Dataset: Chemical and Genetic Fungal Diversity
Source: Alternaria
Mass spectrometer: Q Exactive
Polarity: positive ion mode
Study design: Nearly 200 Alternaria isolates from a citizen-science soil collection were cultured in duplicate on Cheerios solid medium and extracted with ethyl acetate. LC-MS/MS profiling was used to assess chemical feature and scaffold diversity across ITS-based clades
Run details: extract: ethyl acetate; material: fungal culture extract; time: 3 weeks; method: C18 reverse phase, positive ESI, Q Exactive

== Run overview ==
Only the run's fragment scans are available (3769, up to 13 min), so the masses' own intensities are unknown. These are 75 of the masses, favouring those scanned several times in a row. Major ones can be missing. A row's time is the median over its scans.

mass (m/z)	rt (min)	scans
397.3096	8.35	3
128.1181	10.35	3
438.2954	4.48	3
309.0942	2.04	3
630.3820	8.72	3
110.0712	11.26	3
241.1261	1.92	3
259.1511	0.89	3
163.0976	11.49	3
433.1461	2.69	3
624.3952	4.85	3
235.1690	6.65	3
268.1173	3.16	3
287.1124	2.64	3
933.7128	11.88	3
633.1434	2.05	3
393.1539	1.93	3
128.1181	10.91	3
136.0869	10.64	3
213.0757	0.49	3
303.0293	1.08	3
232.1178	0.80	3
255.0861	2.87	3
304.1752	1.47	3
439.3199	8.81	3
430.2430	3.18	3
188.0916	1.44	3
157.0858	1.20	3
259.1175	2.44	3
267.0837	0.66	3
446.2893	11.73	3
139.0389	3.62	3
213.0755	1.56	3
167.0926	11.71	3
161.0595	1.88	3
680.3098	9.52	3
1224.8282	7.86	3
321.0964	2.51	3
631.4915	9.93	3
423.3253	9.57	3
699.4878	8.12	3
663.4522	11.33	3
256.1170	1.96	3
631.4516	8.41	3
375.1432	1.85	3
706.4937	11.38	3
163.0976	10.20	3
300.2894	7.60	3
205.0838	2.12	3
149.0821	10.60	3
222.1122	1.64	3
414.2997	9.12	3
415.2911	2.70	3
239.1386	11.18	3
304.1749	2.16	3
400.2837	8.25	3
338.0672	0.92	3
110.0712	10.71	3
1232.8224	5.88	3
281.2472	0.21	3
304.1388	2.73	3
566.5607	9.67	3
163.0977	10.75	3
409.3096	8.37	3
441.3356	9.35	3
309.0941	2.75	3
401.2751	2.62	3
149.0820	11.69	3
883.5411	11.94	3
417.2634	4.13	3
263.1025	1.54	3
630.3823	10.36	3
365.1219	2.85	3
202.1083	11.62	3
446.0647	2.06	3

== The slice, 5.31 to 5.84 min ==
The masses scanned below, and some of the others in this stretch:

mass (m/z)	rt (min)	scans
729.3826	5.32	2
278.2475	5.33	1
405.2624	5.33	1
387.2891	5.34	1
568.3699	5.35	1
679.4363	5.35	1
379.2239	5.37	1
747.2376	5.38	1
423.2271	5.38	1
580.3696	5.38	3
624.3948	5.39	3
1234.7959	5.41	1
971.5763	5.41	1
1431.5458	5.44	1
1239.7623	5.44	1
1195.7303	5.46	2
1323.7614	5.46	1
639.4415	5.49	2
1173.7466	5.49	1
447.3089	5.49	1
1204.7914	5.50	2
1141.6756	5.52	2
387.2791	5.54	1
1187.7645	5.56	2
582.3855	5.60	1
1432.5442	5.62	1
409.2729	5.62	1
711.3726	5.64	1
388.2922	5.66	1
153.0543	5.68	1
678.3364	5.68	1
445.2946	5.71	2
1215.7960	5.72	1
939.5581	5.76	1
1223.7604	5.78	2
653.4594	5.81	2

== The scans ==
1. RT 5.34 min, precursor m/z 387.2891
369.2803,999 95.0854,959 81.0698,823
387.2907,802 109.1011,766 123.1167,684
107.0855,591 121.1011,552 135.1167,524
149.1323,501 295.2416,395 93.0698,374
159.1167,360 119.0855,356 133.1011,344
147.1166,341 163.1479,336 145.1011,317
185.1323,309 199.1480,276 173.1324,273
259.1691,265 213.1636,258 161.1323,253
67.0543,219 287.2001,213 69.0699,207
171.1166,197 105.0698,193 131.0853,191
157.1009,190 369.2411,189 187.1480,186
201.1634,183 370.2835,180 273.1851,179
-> Ion formula C25H39O3+; adduct and structure open. Estimated probability 1.00. Class: Prenol lipids.
Peak assignments:
67.0543: C5H7+
69.0699: C5H9+
81.0698: C6H9+
93.0698: C7H9+
95.0854: C7H11+
105.0698: C8H9+
107.0855: C8H11+
109.1011: C8H13+
119.0855: C9H11+
123.1167: C9H15+
131.0853: C10H11+
133.1011: C10H13+
135.1167: C10H15+
145.1011: C11H13+
147.1166: C11H15+
149.1323: C11H17+
157.1009: C12H13+
159.1167: C12H15+
161.1323: C12H17+
163.1479: C12H19+
171.1166: C13H15+
173.1324: C13H17+
185.1323: C14H17+
187.1480: C14H19+
199.1480: C15H19+
201.1634: C15H21+
213.1636: C16H21+
259.1691: C17H23O2+
273.1851: C18H25O2+
287.2001: C19H27O2+
295.2416: C22H31+ (loss of C3H8O3)
387.2907: C25H39O3+ precursor

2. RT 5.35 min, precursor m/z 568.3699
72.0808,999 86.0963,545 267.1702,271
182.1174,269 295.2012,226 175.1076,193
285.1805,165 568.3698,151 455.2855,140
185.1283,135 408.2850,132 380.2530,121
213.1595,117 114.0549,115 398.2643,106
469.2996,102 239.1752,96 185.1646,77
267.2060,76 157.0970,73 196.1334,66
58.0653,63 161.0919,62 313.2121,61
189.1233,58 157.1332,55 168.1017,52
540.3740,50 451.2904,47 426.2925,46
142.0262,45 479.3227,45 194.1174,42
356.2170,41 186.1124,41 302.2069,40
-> Tentatively CCCCC1CC(=O)NCC(=O)NC(C(C)C)C(=O)NC(CC(C)C)C(=O)NC(C)C(=O)NC(C(C)C)C(=O)O1 or a related isomer (C28H49N5O7, [M+H]+). Estimated probability 0.51. Class: Peptidomimetics.
Peak assignments:
58.0653: C3H8N+
72.0808: C4H10N+
86.0963: C5H12N+
114.0549: C5H8NO2+
157.0970: C7H13N2O2+
157.1332: C8H17N2O+
161.0919: C6H13N2O3+
168.1017: C9H14NO2+
175.1076: C7H15N2O3+
182.1174: C10H16NO2+
185.1283: C9H17N2O2+
185.1646: C10H21N2O+
186.1124: C9H16NO3+
189.1233: C8H17N2O3+
194.1174: C11H16NO2+
196.1334: C11H18NO2+
213.1595: C11H21N2O2+
239.1752: C13H23N2O2+
267.1702: C14H23N2O3+
267.2060: C15H27N2O2+
285.1805: C14H25N2O4+
295.2012: C16H27N2O3+
313.2121: C16H29N2O4+
356.2170: C17H30N3O5+
380.2530: C20H34N3O4+
398.2643: C20H36N3O5+
408.2850: C22H38N3O4+
426.2925: C17H40N5O7+
451.2904: C23H39N4O5+
455.2855: C22H39N4O6+
479.3227: C25H43N4O5+ (loss of C3H7NO2)
540.3740: C27H50N5O6+ (loss of CO)
568.3698: C28H50N5O7+ precursor

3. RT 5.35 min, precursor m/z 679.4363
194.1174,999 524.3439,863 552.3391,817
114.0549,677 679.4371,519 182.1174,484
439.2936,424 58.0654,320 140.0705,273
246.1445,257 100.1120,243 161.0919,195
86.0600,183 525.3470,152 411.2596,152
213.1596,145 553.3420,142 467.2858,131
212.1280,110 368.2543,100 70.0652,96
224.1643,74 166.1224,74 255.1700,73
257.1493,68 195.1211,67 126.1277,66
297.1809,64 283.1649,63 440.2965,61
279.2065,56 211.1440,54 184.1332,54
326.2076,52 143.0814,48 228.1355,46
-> Ion C34H59N6O8+, likely [M+H]+ of C34H58N6O8; structure open. Estimated probability 0.78.
Peak assignments:
58.0654: C3H8N+
70.0652: C4H8N+
86.0600: C4H8NO+
100.1120: C6H14N+
114.0549: C5H8NO2+
126.1277: C8H16N+
140.0705: C7H10NO2+
143.0814: C6H11N2O2+
161.0919: C6H13N2O3+
166.1224: C10H16NO+
182.1174: C10H16NO2+
184.1332: C10H18NO2+
194.1174: C11H16NO2+
211.1440: C11H19N2O2+
212.1280: C11H18NO3+
213.1596: C11H21N2O2+
224.1643: C13H22NO2+
246.1445: C10H20N3O4+
255.1700: C13H23N2O3+
257.1493: C12H21N2O4+
279.2065: C16H27N2O2+
283.1649: C14H23N2O4+
326.2076: C16H28N3O4+
368.2543: C19H34N3O4+
411.2596: C20H35N4O5+
467.2858: C23H39N4O6+
524.3439: C26H46N5O6+
552.3391: C27H46N5O7+
679.4371: C34H59N6O8+ precursor

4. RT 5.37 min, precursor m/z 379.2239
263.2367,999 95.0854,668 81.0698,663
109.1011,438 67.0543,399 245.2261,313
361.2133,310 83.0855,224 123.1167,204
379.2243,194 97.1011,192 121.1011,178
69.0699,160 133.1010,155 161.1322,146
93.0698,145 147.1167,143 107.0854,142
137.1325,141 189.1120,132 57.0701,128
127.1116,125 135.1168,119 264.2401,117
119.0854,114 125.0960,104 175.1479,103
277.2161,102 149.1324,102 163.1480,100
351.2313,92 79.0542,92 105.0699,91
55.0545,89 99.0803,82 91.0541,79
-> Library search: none. Formula candidates: C23H32NaO3+ 0.13. Losses from the precursor: H2O to 361.2133. Fragments with one fitting formula: 163.1480 C12H19+, 161.1322 C12H17+, 149.1324 C11H17+, 147.1167 C11H15+, 137.1325 C10H17+, 135.1168 C10H15+, 133.1010 C10H13+, 127.1116 C8H15O+, 125.0960 C8H13O+, 123.1167 C9H15+, 119.0854 C9H11+, 109.1011 C8H13+, 107.0854 C8H11+, 105.0699 C8H9+, 99.0803 C6H11O+, 97.1011 C7H13+, 95.0854 C7H11+, 93.0698 C7H9+, 91.0541 C7H7+, 83.0855 C6H11+, 81.0698 C6H9+, 79.0542 C6H7+, 69.0699 C5H9+, 67.0543 C5H7+, 57.0701 C4H9+, 55.0545 C4H7+.

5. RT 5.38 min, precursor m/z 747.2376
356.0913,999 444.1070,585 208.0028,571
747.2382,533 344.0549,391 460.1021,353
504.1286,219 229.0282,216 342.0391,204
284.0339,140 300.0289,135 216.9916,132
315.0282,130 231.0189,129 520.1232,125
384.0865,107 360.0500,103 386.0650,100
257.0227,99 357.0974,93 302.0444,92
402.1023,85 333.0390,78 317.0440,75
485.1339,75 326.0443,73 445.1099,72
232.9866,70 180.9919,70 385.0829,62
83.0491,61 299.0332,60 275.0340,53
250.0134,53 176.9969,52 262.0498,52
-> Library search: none. Formula candidates: C38H39N2O14+ 0.15. Fragments with one fitting formula: 83.0491 C5H7O+.

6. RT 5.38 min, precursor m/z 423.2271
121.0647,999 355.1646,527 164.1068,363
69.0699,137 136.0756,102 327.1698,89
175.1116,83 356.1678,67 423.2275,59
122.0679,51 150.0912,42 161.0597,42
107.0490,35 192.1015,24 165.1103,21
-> Likely Alternarizine B, COc1ccc(CC2C(=O)NC(Cc3ccc(OCC=C(C)C)cc3)C(=O)N2C)cc1 or a close isomer (C25H30N2O4, [M+H]+). Estimated probability 0.74. Class: Carboxylic acids and derivatives.
Peak assignments:
69.0699: C5H9+
121.0647: C8H9O+
136.0756: C8H10NO+
150.0912: C9H12NO+
161.0597: C10H9O2+
164.1068: C10H14NO+
175.1116: C12H15O+
327.1698: C19H23N2O3+ (loss of C6H8O)
355.1646: C20H23N2O4+ (loss of C5H8)
423.2275: C25H31N2O4+ precursor

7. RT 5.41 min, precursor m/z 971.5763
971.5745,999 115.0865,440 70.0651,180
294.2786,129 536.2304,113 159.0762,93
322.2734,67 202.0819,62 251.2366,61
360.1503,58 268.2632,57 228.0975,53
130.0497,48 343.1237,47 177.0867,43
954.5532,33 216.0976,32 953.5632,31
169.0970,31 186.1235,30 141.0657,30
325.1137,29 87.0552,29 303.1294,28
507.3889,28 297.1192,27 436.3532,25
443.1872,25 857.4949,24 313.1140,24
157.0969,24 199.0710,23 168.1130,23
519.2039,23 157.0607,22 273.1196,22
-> Ion C44H79N10O14+, likely [M+H]+ of C44H78N10O14; structure open. Estimated probability 0.90. Class: Peptidomimetics.
Peak assignments:
70.0651: C4H8N+
87.0552: C3H7N2O+
115.0865: C5H11N2O+
130.0497: C5H8NO3+
141.0657: C6H9N2O2+
157.0607: C6H9N2O3+
157.0969: C7H13N2O2+
159.0762: C6H11N2O3+
168.1130: C8H14N3O+
169.0970: C8H13N2O2+
177.0867: C6H13N2O4+
186.1235: C8H16N3O2+
199.0710: C8H11N2O4+
202.0819: C7H12N3O4+
216.0976: C8H14N3O4+
228.0975: C9H14N3O4+
251.2366: C17H31O+
268.2632: C17H34NO+
294.2786: C19H36NO+
297.1192: C12H17N4O5+
313.1140: C12H17N4O6+
322.2734: C20H36NO2+
436.3532: C25H46N3O3+
536.2304: C19H34N7O11+
857.4949: C39H69N8O13+
953.5632: C44H77N10O13+ (loss of H2O)
954.5532: C44H76N9O14+ (loss of NH3)
971.5745: C44H79N10O14+ precursor

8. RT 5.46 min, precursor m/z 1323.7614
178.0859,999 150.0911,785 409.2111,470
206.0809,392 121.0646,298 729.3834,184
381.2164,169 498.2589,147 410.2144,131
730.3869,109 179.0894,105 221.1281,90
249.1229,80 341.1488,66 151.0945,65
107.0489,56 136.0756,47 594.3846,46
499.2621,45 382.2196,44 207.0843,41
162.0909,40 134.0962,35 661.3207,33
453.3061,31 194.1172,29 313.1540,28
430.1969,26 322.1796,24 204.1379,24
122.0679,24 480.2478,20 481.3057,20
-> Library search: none. No confident formula. Fragments with one fitting formula: 150.0911 C9H12NO+, 121.0646 C8H9O+, 107.0489 C7H7O+.

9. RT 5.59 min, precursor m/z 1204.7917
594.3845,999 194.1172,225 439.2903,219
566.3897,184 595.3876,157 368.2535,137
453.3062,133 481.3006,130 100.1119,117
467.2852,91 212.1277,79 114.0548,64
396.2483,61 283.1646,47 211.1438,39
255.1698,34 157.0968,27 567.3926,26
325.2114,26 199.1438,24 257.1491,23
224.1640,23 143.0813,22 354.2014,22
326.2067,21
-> Tentative composition C60H106N11O14+. Another ion of the same compound would help confirm this. Much of the strong signal is not assigned to this ion.

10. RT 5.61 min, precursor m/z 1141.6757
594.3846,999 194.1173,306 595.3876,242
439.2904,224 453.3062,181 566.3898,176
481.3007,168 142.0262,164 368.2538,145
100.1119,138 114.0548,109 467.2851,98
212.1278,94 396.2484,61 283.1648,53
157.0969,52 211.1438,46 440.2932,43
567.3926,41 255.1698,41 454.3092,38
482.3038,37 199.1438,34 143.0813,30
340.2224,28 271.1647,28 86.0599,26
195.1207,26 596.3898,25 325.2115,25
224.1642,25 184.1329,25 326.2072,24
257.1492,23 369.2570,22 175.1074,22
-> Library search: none. No confident formula. Fragments with one fitting formula: 157.0969 C7H13N2O2+, 114.0548 C5H8NO2+, 100.1119 C6H14N+.

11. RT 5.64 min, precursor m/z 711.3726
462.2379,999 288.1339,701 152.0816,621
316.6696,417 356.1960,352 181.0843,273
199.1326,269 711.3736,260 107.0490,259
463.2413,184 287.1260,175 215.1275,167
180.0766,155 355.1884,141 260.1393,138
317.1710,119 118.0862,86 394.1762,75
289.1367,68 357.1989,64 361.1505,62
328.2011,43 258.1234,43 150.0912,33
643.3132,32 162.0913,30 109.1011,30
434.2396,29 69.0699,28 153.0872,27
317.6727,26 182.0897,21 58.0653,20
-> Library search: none. No confident formula. Fragments with one fitting formula: 152.0816 C7H10N3O+, 118.0862 C5H12NO2+, 107.0490 C7H7O+.

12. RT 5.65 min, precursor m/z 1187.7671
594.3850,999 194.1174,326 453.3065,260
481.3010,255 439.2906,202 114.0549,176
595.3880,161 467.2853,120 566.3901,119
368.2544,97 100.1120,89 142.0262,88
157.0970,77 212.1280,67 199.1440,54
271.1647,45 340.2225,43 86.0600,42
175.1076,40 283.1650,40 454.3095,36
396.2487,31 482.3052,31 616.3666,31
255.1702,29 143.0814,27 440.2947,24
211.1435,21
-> Tentative composition C60H103N10O14+. Estimated probability 0.81. Class: Peptidomimetics.
Peak assignments:
86.0600: C4H8NO+
100.1120: C6H14N+
114.0549: C5H8NO2+
157.0970: C7H13N2O2+
175.1076: C7H15N2O3+
194.1174: C11H16NO2+
199.1440: C10H19N2O2+
212.1280: C11H18NO3+
271.1647: C13H23N2O4+
340.2225: C17H30N3O4+

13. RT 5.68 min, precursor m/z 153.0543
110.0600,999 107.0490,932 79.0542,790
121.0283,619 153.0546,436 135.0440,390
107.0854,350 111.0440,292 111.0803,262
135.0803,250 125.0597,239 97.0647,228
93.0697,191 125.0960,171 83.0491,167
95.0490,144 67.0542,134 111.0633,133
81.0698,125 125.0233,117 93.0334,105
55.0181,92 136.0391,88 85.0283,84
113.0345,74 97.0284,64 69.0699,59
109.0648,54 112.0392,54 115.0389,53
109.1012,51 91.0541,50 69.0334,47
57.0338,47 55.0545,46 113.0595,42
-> Ion C8H9O3+, likely [M+H]+ of C8H8O3; structure open. Estimated probability 0.94.
Peak assignments:
55.0181: C3H3O+ (loss of C5H6O2)
55.0545: C4H7+ (loss of C4H2O3)
57.0338: C3H5O+ (loss of C5H4O2)
67.0542: C5H7+ (loss of C3H2O3)
69.0334: C4H5O+ (loss of C4H4O2)
69.0699: C5H9+ (loss of C3O3)
79.0542: C6H7+ (loss of C2H2O3)
81.0698: C6H9+ (loss of C2O3)
83.0491: C5H7O+ (loss of C3H2O2)
85.0283: C4H5O2+ (loss of C4H4O)
91.0541: C7H7+ (loss of CH2O3)
93.0334: C6H5O+ (loss of C2H4O2)
95.0490: C6H7O+ (loss of C2H2O2)
97.0284: C5H5O2+ (loss of C3H4O)
97.0647: C6H9O+ (loss of C2O2)
107.0490: C7H7O+ (loss of CH2O2)
109.0648: C7H9O+ (loss of CO2)
111.0440: C6H7O2+ (loss of C2H2O)
115.0389: C5H7O3+ (loss of C3H2)
121.0283: C7H5O2+ (loss of CH4O)
125.0233: C6H5O3+ (loss of C2H4)
125.0597: C7H9O2+ (loss of CO)
135.0440: C8H7O2+ (loss of H2O)
153.0546: C8H9O3+ precursor
Ranked candidates for C8H8O3 [M+H]+:
6,8a-dihydro-4aH-pyrano[3,2-b]pyran-2-one, O=C1C=CC2OCC=CC2O1 6%
CC1OC1C=C1C=CC(=O)O1 (in silico) 6%
5-[(E)-4-hydroxybut-2-enylidene]furan-2-one, O=C1C=CC(=CC=CCO)O1 3%
something else 85%

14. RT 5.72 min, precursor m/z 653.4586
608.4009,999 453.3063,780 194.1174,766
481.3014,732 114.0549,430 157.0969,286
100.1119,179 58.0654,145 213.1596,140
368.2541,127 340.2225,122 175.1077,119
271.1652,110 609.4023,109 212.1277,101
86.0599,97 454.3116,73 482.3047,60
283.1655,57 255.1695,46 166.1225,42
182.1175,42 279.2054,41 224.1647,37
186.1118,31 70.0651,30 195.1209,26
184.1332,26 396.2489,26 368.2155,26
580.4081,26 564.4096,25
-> Tentative composition C33H61N6O7+. Estimated probability 0.55.
Peak assignments:
58.0654: C3H8N+
86.0599: C4H8NO+
100.1119: C6H14N+
114.0549: C5H8NO2+
157.0969: C7H13N2O2+
166.1225: C10H16NO+
175.1077: C7H15N2O3+
182.1175: C10H16NO2+
194.1174: C11H16NO2+
212.1277: C11H18NO3+
213.1596: C11H21N2O2+
255.1695: C13H23N2O3+
271.1652: C13H23N2O4+
340.2225: C17H30N3O4+
368.2541: C19H34N3O4+
453.3063: C23H41N4O5+
481.3014: C24H41N4O6+
608.4009: C31H54N5O7+ (loss of C2H7N)

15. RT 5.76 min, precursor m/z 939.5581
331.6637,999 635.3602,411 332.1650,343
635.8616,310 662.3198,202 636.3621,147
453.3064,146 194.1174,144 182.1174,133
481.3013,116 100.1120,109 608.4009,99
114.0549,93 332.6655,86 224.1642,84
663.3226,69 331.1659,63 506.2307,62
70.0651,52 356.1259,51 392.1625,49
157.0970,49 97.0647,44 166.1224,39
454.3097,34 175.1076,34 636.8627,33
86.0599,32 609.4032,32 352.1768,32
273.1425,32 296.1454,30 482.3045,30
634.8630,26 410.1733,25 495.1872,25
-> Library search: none. No confident formula. Fragments with one fitting formula: 114.0549 C5H8NO2+, 100.1120 C6H14N+, 70.0651 C4H8N+.

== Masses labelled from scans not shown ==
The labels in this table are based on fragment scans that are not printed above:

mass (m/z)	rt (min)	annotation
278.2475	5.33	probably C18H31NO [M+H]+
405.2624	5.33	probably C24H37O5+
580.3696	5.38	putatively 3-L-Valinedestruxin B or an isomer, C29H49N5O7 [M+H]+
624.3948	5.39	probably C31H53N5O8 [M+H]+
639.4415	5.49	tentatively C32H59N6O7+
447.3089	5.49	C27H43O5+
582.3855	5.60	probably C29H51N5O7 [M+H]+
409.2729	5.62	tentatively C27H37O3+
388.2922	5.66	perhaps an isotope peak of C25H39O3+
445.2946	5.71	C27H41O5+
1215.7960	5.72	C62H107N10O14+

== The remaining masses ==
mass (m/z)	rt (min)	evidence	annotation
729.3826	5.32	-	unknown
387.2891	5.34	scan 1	C25H39O3+
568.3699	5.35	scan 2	tentatively CCCCC1CC(=O)NCC(=O)NC(C(C)C)C(=O)NC(CC(C)C)C(=O)NC(C)C(=O)NC(C(C)C)C(=O)O1 or an isomer, C28H49N5O7 [M+H]+
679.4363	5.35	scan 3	probably C34H58N6O8 [M+H]+
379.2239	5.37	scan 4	unknown
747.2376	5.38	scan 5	unknown
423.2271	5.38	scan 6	likely Alternarizine B or an isomer, C25H30N2O4 [M+H]+
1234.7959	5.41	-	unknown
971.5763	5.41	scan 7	probably C44H78N10O14 [M+H]+
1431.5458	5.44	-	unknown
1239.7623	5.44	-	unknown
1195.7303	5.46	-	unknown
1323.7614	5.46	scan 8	unknown
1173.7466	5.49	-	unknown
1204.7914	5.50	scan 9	tentatively C60H106N11O14+ (the spectrum may be mixed)
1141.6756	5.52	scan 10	unknown
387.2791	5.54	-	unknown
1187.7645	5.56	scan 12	tentatively C60H103N10O14+
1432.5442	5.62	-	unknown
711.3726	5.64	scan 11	unknown
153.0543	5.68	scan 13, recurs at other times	probably C8H8O3 [M+H]+ (perhaps background, or a peak's tail)
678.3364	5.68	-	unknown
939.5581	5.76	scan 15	unknown
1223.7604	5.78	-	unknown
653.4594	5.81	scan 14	tentatively C33H61N6O7+